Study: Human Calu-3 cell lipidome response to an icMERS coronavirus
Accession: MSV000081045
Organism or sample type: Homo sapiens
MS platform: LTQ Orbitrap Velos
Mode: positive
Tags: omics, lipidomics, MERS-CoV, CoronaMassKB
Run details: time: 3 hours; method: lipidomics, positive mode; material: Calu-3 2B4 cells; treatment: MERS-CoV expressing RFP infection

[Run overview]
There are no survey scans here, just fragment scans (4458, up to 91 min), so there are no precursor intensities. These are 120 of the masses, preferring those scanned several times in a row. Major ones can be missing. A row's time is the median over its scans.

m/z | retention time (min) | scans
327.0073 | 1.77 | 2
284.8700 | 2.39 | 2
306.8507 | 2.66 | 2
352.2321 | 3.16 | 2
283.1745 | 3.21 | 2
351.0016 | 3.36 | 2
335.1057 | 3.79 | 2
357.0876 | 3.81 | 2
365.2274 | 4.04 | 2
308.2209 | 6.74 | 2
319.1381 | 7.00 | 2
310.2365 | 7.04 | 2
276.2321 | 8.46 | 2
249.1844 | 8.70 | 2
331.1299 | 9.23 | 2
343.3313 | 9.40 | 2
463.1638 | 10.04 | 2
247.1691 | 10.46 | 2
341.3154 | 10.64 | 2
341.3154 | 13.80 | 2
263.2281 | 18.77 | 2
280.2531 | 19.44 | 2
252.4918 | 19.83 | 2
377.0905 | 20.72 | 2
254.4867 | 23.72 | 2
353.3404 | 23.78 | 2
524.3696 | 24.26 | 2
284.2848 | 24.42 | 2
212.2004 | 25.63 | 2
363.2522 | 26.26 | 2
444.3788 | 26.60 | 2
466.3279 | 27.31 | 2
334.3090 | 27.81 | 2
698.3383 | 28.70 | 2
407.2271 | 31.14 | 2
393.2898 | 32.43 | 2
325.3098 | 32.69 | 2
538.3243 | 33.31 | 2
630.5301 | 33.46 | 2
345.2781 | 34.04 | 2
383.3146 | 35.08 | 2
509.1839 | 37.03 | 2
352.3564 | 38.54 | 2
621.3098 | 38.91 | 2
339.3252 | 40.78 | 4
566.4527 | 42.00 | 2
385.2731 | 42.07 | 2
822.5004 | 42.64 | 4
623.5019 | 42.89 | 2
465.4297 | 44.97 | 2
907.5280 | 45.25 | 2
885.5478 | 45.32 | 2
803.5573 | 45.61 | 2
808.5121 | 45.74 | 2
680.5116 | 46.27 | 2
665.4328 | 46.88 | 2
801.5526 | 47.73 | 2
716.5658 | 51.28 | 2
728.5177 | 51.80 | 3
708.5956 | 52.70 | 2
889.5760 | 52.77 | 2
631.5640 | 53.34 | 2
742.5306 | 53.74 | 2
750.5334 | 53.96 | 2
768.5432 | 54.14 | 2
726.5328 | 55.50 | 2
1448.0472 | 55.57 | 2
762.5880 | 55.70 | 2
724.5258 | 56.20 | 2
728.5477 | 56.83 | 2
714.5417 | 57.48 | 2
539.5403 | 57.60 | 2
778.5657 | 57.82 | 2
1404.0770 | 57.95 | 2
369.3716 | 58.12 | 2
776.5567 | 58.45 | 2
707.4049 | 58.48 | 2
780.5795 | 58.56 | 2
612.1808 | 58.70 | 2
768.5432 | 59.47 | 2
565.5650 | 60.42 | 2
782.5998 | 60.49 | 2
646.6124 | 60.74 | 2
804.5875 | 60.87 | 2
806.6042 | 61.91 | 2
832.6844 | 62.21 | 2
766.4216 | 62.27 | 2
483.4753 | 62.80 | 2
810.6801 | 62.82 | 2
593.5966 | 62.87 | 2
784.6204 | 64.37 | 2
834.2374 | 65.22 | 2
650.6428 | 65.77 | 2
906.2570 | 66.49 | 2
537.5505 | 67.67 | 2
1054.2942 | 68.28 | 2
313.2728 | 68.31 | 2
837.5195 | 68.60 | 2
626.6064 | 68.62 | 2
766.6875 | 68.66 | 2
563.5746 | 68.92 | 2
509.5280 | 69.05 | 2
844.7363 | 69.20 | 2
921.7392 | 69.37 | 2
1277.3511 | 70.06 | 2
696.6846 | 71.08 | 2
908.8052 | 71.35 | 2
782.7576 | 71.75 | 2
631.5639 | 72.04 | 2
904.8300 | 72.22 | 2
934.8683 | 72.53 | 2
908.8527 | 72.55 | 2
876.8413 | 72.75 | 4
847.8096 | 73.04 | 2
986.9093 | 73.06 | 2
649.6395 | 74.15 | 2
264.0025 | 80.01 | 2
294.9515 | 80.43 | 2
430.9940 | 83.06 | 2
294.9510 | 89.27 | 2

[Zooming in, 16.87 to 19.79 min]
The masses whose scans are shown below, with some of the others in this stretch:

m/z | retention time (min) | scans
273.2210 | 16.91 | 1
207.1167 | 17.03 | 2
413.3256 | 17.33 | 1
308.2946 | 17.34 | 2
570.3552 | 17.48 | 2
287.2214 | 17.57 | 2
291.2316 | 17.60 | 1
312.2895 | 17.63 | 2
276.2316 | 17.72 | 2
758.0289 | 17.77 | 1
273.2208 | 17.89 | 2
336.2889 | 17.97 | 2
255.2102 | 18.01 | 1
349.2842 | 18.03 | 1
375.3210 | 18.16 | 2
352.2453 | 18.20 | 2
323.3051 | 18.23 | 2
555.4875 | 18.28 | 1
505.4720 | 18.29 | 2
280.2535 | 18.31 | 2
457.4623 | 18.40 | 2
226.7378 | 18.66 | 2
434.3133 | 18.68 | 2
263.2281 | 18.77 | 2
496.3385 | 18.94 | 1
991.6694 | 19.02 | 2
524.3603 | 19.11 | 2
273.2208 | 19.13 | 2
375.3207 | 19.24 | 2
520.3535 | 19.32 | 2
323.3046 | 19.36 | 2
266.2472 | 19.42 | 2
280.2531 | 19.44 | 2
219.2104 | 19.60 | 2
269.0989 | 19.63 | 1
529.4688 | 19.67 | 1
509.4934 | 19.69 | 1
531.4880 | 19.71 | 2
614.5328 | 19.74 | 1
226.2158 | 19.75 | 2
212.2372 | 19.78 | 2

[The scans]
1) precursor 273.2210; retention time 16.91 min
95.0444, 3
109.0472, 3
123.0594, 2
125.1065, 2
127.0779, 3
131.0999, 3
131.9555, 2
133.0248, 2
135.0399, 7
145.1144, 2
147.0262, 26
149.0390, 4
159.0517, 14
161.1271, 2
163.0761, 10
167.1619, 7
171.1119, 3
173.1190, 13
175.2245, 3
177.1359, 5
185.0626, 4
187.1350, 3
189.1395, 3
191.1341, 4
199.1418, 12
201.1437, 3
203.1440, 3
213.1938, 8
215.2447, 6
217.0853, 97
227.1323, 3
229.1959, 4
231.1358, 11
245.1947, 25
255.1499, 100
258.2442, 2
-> The ion is C19H29O+. A better scan would help confirm this. Some main peaks are unassigned, so the spectrum may be mixed.

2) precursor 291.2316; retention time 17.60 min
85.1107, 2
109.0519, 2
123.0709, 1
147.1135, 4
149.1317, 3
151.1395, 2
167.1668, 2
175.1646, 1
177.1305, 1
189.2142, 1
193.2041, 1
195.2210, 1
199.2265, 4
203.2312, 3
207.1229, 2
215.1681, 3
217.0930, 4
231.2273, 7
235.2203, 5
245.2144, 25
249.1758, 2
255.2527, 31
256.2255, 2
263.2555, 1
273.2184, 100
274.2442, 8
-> Ion formula probably C19H31O2+. Another ion of the same compound would help confirm this.

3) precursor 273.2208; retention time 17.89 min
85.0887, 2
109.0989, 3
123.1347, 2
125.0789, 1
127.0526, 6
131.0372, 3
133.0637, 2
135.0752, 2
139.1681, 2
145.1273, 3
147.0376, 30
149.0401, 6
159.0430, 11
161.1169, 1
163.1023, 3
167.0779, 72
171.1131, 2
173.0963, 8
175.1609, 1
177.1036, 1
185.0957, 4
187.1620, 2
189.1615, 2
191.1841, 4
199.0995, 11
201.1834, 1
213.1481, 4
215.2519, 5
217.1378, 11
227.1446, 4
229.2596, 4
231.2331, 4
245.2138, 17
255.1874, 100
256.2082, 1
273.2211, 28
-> The ion is C19H29O+. A better scan would help confirm this. Some main peaks are unassigned, so the spectrum may be mixed.

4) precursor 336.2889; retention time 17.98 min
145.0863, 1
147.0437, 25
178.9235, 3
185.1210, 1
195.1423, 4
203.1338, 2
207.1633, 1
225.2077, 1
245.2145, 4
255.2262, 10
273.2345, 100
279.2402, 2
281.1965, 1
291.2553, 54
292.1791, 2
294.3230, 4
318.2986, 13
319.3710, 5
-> The ion is C21H38NO2+.

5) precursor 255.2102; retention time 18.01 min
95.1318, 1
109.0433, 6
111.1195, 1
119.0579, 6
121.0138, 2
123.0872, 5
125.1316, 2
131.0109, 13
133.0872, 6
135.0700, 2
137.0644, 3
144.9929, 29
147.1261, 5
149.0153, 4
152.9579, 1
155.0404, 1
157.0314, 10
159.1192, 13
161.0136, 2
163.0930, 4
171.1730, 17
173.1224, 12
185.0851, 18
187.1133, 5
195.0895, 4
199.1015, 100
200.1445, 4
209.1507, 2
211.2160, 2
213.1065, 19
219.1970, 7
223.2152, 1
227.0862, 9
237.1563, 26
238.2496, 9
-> Ion formula probably C19H27+. Another ion of the same compound would help confirm this. Some main peaks are unassigned, so the spectrum may be mixed.

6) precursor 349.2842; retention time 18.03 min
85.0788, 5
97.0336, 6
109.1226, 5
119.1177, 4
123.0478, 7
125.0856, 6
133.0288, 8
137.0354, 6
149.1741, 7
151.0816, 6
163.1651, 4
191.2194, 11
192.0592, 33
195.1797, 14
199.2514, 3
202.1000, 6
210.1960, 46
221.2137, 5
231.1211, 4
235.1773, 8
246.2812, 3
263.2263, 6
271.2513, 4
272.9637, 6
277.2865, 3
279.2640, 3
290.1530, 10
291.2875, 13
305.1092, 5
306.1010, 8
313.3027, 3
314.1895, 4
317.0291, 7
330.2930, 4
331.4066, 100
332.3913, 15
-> Ion formula probably C21H37N2O2+. A better scan would help confirm this.

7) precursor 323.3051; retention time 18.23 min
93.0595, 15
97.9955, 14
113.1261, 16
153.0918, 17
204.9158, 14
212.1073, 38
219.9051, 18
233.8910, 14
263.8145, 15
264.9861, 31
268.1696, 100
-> Ion formula probably C20H39N2O+. A better scan would help confirm this.

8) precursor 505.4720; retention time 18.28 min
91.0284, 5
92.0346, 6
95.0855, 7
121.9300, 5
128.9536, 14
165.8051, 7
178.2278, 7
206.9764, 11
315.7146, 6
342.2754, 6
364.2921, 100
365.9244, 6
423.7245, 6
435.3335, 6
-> Low-mass fragments fit 95.0855 C7H11+, 91.0284 C5H3N2+.

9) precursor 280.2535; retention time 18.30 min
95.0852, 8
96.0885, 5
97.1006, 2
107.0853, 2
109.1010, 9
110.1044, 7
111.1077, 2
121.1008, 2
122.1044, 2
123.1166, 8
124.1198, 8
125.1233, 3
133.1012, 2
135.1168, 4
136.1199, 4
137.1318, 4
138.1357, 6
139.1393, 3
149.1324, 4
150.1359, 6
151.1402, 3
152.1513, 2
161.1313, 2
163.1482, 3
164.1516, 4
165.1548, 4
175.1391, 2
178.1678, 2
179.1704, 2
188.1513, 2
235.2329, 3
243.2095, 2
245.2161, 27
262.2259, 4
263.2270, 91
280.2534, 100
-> Neutral losses: NH3 to 263.2270, H2O + NH3 to 245.2161.

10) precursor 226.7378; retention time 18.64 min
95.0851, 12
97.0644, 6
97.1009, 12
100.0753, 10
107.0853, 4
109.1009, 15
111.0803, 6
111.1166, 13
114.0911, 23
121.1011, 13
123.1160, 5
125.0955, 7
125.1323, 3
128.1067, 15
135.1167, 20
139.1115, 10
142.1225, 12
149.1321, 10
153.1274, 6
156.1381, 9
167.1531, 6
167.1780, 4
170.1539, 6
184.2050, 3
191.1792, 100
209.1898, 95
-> No annotation.

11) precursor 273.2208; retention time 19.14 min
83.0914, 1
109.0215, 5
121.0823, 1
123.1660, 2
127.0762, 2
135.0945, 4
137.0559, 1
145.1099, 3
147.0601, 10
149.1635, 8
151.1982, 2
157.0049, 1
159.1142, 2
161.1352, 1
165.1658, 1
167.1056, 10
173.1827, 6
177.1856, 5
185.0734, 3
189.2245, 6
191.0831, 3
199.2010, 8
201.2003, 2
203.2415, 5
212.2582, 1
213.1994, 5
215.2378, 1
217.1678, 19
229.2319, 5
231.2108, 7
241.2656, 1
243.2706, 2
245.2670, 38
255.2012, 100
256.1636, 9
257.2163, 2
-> The ion is C19H29O+. A better scan would help confirm this. Some main peaks are unassigned, so the spectrum may be mixed.

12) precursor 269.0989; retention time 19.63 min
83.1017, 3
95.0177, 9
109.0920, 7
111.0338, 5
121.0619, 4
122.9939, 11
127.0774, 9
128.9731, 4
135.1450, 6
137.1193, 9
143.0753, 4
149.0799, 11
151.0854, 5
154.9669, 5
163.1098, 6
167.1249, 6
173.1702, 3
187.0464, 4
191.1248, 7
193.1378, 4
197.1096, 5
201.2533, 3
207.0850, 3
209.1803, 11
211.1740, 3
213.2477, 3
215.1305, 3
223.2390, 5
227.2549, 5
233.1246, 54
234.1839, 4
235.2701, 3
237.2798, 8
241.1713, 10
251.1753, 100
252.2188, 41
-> Ion formula probably C17H17OS+. A better scan would help confirm this.

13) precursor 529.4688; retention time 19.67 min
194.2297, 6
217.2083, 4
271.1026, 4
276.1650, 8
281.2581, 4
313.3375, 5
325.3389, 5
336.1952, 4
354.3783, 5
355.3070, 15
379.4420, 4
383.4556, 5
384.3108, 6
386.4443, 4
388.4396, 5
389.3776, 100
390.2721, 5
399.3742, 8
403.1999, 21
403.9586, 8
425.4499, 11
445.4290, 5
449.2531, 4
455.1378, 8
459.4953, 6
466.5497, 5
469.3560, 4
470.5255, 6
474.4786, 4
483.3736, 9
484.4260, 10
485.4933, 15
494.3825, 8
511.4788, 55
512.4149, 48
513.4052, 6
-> Ion formula probably C32H62N2NaO2+. Another ion of the same compound would help confirm this.

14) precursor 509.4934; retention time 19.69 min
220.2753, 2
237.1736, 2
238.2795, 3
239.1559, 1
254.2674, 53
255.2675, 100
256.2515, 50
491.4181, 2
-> Ion formula probably C32H63N2O2+. What was isolated is the M+2 isotope of that ion. (p = 0.83)

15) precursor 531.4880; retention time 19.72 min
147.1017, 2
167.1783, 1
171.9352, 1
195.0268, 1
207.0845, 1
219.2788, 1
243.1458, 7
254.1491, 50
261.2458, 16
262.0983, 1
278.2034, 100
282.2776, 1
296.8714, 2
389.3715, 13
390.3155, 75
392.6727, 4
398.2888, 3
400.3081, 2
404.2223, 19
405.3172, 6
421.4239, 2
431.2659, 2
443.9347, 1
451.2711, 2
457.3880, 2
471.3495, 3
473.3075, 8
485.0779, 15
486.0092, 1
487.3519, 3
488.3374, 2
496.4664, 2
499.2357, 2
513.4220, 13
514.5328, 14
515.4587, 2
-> Ion formula probably C34H63N2O2+. A better scan would help confirm this. Some main peaks are unassigned, so the spectrum may be mixed.

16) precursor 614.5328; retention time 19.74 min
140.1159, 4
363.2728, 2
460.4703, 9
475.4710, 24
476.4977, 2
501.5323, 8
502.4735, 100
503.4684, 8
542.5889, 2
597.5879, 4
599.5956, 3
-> Ion formula probably C36H72NO6+. A better scan would help confirm this. (p = 0.67).
Peak formulas, by exact mass:
  502.4735 C34H62O2+•

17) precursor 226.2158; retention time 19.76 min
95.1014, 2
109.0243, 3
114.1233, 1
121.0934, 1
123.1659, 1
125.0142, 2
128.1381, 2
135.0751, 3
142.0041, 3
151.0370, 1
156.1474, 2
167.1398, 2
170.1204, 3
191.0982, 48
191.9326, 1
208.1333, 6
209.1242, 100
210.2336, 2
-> The ion is C14H28NO+. A better scan would help confirm this. Some main peaks are unassigned, so the spectrum may be mixed.

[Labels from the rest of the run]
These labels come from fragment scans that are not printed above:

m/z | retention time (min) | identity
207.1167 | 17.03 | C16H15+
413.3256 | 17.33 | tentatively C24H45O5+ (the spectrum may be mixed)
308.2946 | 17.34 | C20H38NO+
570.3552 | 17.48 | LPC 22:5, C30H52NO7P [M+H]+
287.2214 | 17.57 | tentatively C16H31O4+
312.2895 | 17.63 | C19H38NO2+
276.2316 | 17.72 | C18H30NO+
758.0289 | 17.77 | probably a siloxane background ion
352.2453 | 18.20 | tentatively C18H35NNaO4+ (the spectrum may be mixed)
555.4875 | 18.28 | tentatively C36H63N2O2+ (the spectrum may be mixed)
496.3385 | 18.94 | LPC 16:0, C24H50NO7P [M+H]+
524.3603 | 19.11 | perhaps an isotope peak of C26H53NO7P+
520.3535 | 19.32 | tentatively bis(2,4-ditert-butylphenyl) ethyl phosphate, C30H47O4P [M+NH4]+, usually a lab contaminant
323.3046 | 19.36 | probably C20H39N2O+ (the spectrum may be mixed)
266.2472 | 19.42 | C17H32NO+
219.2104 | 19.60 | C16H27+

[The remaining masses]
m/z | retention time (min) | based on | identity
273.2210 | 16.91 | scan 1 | probably C19H29O+ (the spectrum may be mixed)
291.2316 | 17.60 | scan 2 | tentatively C19H31O2+
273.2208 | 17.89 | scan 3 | probably C19H29O+ (the spectrum may be mixed)
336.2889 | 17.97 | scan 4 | probably C21H38NO2+
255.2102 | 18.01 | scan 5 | tentatively C19H27+ (the spectrum may be mixed)
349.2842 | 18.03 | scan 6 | tentatively C21H37N2O2+
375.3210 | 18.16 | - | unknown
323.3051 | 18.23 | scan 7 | tentatively C20H39N2O+
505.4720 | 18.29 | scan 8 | unknown
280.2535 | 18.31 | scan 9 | unknown
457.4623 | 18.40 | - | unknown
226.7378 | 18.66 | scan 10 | unknown
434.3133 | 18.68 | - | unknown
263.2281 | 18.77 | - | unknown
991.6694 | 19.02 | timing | probably [2M+H]+ of the molecule that gives 496.3385 (LPC 16:0)
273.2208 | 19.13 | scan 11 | probably C19H29O+ (the spectrum may be mixed)
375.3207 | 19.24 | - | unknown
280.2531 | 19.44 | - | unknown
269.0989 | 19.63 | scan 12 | tentatively C17H17OS+
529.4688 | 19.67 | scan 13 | tentatively C32H62N2NaO2+
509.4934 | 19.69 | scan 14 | perhaps an isotope peak of C32H63N2O2+
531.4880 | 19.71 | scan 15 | tentatively C34H63N2O2+ (the spectrum may be mixed)
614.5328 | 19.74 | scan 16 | tentatively C36H72NO6+
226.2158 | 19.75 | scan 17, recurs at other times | probably C14H28NO+ (the spectrum may be mixed) (perhaps background, or a peak's tail)
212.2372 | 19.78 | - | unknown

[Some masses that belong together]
- At 18.94 min, 2 masses probably come from one molecule, LPC 16:0 (C24H50NO7P): 496.3385 [M+H]+ and 991.6694 [2M+H]+.